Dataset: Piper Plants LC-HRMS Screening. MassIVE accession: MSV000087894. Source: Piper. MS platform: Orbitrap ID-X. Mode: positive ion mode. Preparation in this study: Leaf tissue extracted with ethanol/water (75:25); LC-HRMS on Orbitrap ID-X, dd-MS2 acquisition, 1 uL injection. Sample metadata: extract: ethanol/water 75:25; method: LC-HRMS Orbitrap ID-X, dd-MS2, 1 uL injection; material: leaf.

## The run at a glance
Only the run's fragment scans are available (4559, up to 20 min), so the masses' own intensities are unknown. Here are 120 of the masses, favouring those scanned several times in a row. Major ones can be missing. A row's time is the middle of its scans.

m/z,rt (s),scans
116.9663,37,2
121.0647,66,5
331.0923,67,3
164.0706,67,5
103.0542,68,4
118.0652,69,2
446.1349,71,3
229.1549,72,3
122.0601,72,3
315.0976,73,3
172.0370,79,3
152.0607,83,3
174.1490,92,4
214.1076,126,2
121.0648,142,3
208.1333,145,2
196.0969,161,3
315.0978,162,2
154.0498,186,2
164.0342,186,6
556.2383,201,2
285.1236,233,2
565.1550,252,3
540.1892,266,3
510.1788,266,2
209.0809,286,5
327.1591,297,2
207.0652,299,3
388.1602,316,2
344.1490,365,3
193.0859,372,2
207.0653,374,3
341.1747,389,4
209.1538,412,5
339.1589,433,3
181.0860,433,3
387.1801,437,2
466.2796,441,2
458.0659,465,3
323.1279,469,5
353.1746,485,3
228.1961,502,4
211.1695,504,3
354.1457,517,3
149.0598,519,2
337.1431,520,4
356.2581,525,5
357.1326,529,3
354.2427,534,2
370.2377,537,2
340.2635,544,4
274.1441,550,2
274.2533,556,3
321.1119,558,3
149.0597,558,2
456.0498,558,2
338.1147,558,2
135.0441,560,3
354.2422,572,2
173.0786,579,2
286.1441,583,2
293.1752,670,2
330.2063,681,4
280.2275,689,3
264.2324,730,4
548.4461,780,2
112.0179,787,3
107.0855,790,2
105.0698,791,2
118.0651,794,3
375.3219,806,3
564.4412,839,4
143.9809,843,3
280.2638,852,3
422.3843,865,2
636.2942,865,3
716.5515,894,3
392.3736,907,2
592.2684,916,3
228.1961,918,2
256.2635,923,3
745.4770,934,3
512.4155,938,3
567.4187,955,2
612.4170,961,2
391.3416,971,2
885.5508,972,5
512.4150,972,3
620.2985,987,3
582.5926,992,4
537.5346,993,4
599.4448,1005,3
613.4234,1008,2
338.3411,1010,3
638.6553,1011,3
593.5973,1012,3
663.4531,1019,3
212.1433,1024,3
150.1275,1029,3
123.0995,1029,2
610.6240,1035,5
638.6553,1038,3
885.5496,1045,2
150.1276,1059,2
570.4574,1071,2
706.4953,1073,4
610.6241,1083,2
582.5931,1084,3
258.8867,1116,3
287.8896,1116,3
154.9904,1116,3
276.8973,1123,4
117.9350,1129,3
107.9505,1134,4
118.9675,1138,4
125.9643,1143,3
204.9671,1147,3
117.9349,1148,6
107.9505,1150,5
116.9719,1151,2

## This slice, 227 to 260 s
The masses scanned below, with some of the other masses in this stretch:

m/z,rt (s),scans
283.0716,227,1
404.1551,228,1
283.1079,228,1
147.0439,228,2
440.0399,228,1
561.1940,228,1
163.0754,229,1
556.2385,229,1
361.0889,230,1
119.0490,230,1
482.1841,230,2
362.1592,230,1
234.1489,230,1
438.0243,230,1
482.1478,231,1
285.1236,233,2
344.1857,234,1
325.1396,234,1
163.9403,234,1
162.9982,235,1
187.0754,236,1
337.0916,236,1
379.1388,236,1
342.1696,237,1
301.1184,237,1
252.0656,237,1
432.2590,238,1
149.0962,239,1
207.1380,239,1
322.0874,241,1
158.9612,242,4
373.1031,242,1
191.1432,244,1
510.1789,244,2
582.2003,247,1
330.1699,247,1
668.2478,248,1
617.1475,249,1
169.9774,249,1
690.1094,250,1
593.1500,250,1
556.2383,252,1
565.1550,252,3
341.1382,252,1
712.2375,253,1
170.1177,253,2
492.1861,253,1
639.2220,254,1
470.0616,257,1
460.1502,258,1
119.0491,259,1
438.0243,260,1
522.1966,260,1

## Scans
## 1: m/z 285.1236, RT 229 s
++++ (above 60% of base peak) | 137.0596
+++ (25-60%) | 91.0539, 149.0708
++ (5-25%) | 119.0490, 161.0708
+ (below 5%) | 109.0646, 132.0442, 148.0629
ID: Likely formula C16H16N2O3 ([M+H]+, ion C16H17N2O3+).
Peaks: 91.0539 = C7H7+ | 119.0490 = C8H7O+ | 132.0442 = C8H6NO+ | 137.0596 = C8H9O2+ | 149.0708 = C8H9N2O+ | 161.0708 = C9H9N2O+

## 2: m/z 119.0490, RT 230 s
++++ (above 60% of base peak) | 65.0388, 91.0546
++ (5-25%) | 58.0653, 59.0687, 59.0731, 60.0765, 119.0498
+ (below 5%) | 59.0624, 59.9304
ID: The ion is C8H7O+.
Peaks: 65.0388 = C5H5+ | 91.0546 = C7H7+ | 119.0498 = C8H7O+ (precursor)

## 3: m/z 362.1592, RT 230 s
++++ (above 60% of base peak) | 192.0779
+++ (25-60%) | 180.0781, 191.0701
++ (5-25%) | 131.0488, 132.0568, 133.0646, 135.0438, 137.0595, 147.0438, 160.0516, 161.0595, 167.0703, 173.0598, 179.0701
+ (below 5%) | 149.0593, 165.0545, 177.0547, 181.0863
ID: Likely formula C19H20O6 ([M+NH4]+, ion C19H24NO6+).
Peaks: 131.0488 = C9H7O+ | 133.0646 = C9H9O+ | 135.0438 = C8H7O2+ | 137.0595 = C8H9O2+ | 147.0438 = C9H7O2+ | 149.0593 = C9H9O2+ | 161.0595 = C10H9O2+ | 165.0545 = C9H9O3+ | 167.0703 = C9H11O3+ | 173.0598 = C11H9O2+ | 177.0547 = C10H9O3+ | 179.0701 = C10H11O3+ | 180.0781 = C10H12O3+• | 181.0863 = C10H13O3+ | 191.0701 = C11H11O3+ | 192.0779 = C11H12O3+•

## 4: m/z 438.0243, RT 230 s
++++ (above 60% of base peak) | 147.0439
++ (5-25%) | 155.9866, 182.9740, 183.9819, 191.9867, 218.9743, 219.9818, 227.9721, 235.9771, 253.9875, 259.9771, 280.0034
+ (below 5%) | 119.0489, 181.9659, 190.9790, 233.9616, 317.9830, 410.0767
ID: Reads as inorganic or metal-containing ion.

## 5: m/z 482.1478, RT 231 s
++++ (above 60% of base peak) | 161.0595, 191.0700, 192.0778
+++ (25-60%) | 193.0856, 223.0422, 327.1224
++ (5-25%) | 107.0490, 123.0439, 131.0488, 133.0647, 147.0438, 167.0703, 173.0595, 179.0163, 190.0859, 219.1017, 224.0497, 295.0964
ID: Formula candidates: C22H28NO9S+, score 0.76. Under C22H28NO9S+: assigned ions: 327.1224 C19H19O5+, 295.0964 C18H15O4+, 223.0422 C11H11O3S+, 219.1017 C13H15O3+, 193.0856 C11H13O3+, 191.0700 C11H11O3+, 190.0859 C11H12NO2+, 179.0163 C9H7O2S+, 173.0595 C11H9O2+, 167.0703 C9H11O3+, 161.0595 C10H9O2+, 147.0438 C9H7O2+, 133.0647 C9H9O+, 131.0488 C9H7O+, 123.0439 C7H7O2+, 107.0490 C7H7O+. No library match.

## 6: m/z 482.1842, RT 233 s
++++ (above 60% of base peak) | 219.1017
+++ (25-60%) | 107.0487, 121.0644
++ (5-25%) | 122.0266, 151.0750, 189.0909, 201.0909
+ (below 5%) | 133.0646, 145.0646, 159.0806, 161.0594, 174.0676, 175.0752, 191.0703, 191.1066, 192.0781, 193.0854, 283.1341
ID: Formula candidates: C23H32NO8S+, score 0.77. Under C23H32NO8S+: fragment formulas: 219.1017 C13H15O3+, 201.0909 C13H13O2+, 189.0909 C12H13O2+, 159.0806 C11H11O+, 151.0750 C9H11O2+, 133.0646 C9H9O+, 122.0266 C3H8NO2S+, 121.0644 C8H9O+, 107.0487 C7H7O+. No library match.

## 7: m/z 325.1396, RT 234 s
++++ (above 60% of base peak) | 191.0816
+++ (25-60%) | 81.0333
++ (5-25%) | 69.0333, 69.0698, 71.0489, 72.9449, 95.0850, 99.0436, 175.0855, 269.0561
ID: Likely Quinoxalinedione + 2Methyl +, Cc1cc2[nH]c(=O)c(=O)n(CC(O)C(O)C(O)CO)c2cc1C (C15H20N2O6, [M+H]+).
Peaks: 69.0333 = C4H5O+ | 69.0698 = C5H9+ | 71.0489 = C4H7O+ | 81.0333 = C5H5O+ | 95.0850 = C7H11+ | 99.0436 = C5H7O2+ | 175.0855 = C10H11N2O+ | 191.0816 = C10H11N2O2+
Structure candidates for C15H20N2O6 [M+H]+, most likely first: Quinoxalinedione + 2Methyl +, Cc1cc2[nH]c(=O)c(=O)n(CC(O)C(O)C(O)CO)c2cc1C, p=81% | not listed, p=19%

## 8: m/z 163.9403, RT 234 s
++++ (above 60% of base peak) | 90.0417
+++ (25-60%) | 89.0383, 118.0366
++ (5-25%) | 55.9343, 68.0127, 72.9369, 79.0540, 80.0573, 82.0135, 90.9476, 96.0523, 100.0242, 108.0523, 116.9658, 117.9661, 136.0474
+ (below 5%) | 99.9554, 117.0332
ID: Formula: undetermined. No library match.

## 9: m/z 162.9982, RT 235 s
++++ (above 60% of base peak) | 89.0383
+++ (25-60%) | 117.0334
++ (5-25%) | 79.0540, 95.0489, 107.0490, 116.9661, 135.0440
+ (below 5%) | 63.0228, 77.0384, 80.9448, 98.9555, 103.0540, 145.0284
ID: Reads as inorganic or metal-containing ion. A better scan would help confirm this.

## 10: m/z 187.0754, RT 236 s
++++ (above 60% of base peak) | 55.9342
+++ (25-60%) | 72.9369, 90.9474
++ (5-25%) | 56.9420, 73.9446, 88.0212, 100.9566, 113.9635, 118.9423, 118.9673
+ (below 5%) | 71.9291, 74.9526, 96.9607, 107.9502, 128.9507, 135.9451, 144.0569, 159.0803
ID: Reads as inorganic or metal-containing ion.

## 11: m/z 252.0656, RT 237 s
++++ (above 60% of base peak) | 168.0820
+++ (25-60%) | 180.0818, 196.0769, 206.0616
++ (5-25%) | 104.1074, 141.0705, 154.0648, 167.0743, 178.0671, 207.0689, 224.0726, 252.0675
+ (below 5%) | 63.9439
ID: Best ion formula, uncertain: C15H10NO3+. This ion alone may not settle the call.

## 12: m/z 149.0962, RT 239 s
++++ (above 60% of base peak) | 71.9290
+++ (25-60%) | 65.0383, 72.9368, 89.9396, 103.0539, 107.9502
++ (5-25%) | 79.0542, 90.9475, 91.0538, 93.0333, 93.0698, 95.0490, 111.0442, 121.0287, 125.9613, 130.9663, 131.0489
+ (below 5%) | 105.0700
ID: The ion is C10H13O+. Much of the strong signal is not assigned to this ion.

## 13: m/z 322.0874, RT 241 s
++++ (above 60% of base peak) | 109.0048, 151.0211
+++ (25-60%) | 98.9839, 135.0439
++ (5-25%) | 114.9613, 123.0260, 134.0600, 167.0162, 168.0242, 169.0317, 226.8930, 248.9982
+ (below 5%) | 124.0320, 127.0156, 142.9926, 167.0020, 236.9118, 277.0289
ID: Formula candidates: C17H17NNaO2S+, score 0.08. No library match.

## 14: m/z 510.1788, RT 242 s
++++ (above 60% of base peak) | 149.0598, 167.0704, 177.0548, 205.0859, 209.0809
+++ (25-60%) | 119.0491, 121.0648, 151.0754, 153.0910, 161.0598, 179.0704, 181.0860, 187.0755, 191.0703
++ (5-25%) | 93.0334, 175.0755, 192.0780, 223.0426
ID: Best ion formula, uncertain: C24H32NO9S+.
Peaks: 93.0334 = C6H5O+ | 119.0491 = C8H7O+ | 121.0648 = C8H9O+ | 149.0598 = C9H9O2+ | 151.0754 = C9H11O2+ | 153.0910 = C9H13O2+ | 161.0598 = C10H9O2+ | 167.0704 = C9H11O3+ | 175.0755 = C11H11O2+ | 177.0548 = C10H9O3+ | 179.0704 = C10H11O3+ | 181.0860 = C10H13O3+ | 187.0755 = C12H11O2+ | 191.0703 = C11H11O3+ | 192.0780 = C11H12O3+• | 205.0859 = C12H13O3+ | 209.0809 = C11H13O4+ | 223.0426 = C11H11O3S+

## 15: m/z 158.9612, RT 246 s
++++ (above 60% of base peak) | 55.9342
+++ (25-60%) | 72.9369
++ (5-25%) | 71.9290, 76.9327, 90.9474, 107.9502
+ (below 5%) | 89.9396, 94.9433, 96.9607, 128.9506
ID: Reads as inorganic or metal-containing ion.

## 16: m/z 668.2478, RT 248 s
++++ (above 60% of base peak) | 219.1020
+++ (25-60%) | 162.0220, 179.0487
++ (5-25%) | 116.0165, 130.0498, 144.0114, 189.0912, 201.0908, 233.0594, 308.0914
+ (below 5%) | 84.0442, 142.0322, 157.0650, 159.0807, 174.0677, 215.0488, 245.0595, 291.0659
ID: By mass alone: 130.0498 C5H8NO3+. Formula candidates: C30H42N3O12S+, score 0.10. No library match.

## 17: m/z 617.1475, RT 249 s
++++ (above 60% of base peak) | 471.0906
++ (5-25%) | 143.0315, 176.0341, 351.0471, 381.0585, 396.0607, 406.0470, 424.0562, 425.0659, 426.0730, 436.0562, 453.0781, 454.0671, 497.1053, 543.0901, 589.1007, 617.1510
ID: [M+Na]+ of C27H30O15; a weak lead is Orientin 2''-O-rhamnoside, CC1OC(OC2C(c3c(O)cc(O)c4c(=O)cc(-c5ccc(O)c(O)c5)oc34)OC(CO)C(O)C2O)C(O)C(O)C1O or something close to it.
Peaks: 143.0315 = C4H8NaO4+ | 351.0471 = C17H12NaO7+ | 453.0781 = C21H18NaO10+ | 617.1510 = C27H30NaO15+ (precursor)

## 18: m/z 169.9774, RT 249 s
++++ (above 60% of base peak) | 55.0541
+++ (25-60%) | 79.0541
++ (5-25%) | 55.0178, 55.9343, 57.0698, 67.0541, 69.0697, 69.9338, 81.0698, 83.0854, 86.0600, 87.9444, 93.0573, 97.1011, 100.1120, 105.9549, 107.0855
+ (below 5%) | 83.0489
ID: Formula: undetermined. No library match.

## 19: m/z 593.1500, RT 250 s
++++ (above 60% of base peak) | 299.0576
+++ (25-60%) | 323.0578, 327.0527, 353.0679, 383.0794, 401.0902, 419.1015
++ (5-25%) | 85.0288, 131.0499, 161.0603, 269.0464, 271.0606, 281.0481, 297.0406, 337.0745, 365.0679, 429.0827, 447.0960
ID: The ion is C27H29O15+. This ion alone may not settle the call.

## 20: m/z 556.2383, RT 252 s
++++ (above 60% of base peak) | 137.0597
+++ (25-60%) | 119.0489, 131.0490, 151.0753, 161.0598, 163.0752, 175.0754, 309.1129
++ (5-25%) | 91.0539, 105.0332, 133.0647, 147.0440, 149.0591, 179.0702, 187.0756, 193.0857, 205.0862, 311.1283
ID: [M+NH4]+ of C26H34O12; a weak lead is COc1cc(C(OC2OC(CO)C(O)C(O)C2O)C(CO)Oc2ccc(C=CCO)cc2OC)ccc1O or something close to it.
Peaks: 91.0539 = C7H7+ | 105.0332 = C7H5O+ | 119.0489 = C8H7O+ | 131.0490 = C9H7O+ | 133.0647 = C9H9O+ | 137.0597 = C8H9O2+ | 147.0440 = C9H7O2+ | 149.0591 = C9H9O2+ | 151.0753 = C9H11O2+ | 161.0598 = C10H9O2+ | 163.0752 = C10H11O2+ | 175.0754 = C11H11O2+ | 179.0702 = C10H11O3+ | 187.0756 = C12H11O2+ | 193.0857 = C11H13O3+ | 205.0862 = C12H13O3+

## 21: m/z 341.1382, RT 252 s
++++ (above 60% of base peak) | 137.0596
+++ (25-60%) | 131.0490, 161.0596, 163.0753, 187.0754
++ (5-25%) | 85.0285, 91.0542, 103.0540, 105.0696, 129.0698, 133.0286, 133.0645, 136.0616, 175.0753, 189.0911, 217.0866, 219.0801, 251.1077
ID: The ion is C20H21O5+. A better scan would help confirm this.
Peaks: 85.0285 = C4H5O2+ | 91.0542 = C7H7+ | 103.0540 = C8H7+ | 105.0696 = C8H9+ | 129.0698 = C10H9+ | 131.0490 = C9H7O+ | 133.0286 = C8H5O2+ | 133.0645 = C9H9O+ | 137.0596 = C8H9O2+ | 161.0596 = C10H9O2+ | 163.0753 = C10H11O2+ | 175.0753 = C11H11O2+ | 187.0754 = C12H11O2+ | 189.0911 = C12H13O2+ | 219.0801 = C16H11O+
Structure candidates for C20H20O5 [M+H]+, most likely first: Futoenone, COC1=CC23CC(CC(c4ccc5c(c4)OCO5)C2C)OC3=CC1=O, p=10% | Burchellin, C=CCC12C=C(OC)C(=O)C=C1OC(c1ccc3c(c1)OCO3)C2C, p=4% | C=CCC12C(=O)C=C(OC)C(=O)C1C(c1ccc3c(c1)OCO3)C2C, p=3% | not listed, p=83%

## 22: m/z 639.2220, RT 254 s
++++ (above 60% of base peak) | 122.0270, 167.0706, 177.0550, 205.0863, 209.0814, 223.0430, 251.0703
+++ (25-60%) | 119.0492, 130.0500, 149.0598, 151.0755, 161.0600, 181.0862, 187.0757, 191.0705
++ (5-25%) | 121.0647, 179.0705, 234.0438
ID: By mass alone: 167.0706 C9H11O3+, 151.0755 C9H11O2+, 130.0500 C5H8NO3+, 121.0647 C8H9O+. Formula: undetermined. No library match.

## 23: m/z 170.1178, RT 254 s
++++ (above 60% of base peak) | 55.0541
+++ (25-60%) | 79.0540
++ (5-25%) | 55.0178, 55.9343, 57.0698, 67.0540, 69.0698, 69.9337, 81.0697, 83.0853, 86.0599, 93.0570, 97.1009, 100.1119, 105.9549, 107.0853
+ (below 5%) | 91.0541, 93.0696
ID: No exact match. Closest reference: Azelaic acid, O=C(O)CCCCCCCC(=O)O ([M+H-H2O]+ 171.1016), shifted by -0.9840 (+HN -O). Ion formula C9H16NO2+. Reads as O replaced by NH (such as acid to amide). The scaffold is a hypothesis.
Peaks: 55.0178 = C3H3O+ | 55.0541 = C4H7+ | 67.0540 = C5H7+ | 69.0698 = C5H9+ | 79.0540 = C6H7+ | 81.0697 = C6H9+ | 83.0853 = C6H11+ | 86.0599 = C4H8NO+ | 91.0541 = C7H7+ | 93.0696 = C7H9+ | 97.1009 = C7H13+ | 100.1119 = C6H14N+ | 107.0853 = C8H11+

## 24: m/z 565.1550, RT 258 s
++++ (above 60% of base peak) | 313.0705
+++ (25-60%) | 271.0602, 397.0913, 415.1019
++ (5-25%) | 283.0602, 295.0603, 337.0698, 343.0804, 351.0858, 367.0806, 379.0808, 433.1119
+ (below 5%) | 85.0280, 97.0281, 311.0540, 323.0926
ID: Likely formula C26H28O14 ([M+H]+, ion C26H29O14+).
Peaks: 271.0602 = C15H11O5+ | 283.0602 = C16H11O5+ | 295.0603 = C17H11O5+ | 313.0705 = C17H13O6+ | 337.0698 = C19H13O6+ | 343.0804 = C18H15O7+ | 351.0858 = C20H15O6+ | 367.0806 = C20H15O7+ | 397.0913 = C21H17O8+ | 415.1019 = C21H19O9+ | 433.1119 = C21H21O10+
Structure candidates for C26H28O14 [M+H]+, most likely first: O=c1cc(-c2ccc(O)cc2)oc2c(C3OC(CO)C(O)C(O)C3OC3OCC(O)C(O)C3O)c(O)cc(O)c12, p=34% | Isovitexin 2''-O-arabinoside, O=c1cc(-c2ccc(O)cc2)oc2cc(O)c(C3OC(CO)C(O)C(O)C3OC3OCC(O)C(O)C3O)c(O)c12, p=13% | not listed, p=53%

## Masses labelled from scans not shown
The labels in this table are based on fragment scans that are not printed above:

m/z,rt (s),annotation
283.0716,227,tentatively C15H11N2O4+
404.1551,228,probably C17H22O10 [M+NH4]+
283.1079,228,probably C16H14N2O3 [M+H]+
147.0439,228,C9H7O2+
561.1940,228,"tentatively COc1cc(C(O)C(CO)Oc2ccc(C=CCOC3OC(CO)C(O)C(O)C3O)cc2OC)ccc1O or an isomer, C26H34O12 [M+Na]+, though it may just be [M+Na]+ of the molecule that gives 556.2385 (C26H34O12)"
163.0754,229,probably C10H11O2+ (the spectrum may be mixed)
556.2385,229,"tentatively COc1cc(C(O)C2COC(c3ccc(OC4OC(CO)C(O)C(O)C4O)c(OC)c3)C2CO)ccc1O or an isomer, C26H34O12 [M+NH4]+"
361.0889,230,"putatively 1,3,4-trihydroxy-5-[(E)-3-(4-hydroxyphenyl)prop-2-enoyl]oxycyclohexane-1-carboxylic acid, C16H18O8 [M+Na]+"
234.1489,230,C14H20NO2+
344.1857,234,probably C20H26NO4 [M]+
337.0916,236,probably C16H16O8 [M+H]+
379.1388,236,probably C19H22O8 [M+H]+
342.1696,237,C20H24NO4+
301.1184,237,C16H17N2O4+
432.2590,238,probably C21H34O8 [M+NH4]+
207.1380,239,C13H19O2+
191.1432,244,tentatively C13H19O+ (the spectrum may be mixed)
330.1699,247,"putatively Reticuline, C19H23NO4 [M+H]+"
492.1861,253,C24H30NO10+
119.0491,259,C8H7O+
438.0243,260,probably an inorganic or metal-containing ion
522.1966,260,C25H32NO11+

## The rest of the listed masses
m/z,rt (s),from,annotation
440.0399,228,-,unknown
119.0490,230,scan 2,C8H7O+
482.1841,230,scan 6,unknown
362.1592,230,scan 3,probably C19H20O6 [M+NH4]+
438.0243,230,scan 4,probably an inorganic or metal-containing ion
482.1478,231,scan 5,unknown
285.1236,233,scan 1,probably C16H16N2O3 [M+H]+
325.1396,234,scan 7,"likely Quinoxalinedione + 2Methyl +, C15H20N2O6 [M+H]+"
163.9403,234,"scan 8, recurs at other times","unknown (perhaps background, or a peak's tail)"
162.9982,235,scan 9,probably an inorganic or metal-containing ion
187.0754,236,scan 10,probably an inorganic or metal-containing ion
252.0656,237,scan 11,tentatively C15H10NO3+
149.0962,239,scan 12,probably C10H13O+ (the spectrum may be mixed)
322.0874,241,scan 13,unknown
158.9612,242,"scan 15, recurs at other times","probably an inorganic or metal-containing ion (perhaps background, or a peak's tail)"
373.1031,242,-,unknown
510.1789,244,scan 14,tentatively C24H32NO9S+
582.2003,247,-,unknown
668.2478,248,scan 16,unknown
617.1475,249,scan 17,"tentatively Orientin 2''-O-rhamnoside or an isomer, C27H30O15 [M+Na]+"
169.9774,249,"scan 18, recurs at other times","unknown (perhaps background, or a peak's tail)"
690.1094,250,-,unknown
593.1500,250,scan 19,probably C27H29O15+
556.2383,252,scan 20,"tentatively COc1cc(C(OC2OC(CO)C(O)C(O)C2O)C(CO)Oc2ccc(C=CCO)cc2OC)ccc1O or an isomer, C26H34O12 [M+NH4]+"
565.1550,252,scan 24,probably C26H28O14 [M+H]+
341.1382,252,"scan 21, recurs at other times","probably C20H21O5+ (perhaps background, or a peak's tail)"
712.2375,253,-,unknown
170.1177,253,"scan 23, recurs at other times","C9H16NO2+ (perhaps background, or a peak's tail)"
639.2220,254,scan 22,unknown
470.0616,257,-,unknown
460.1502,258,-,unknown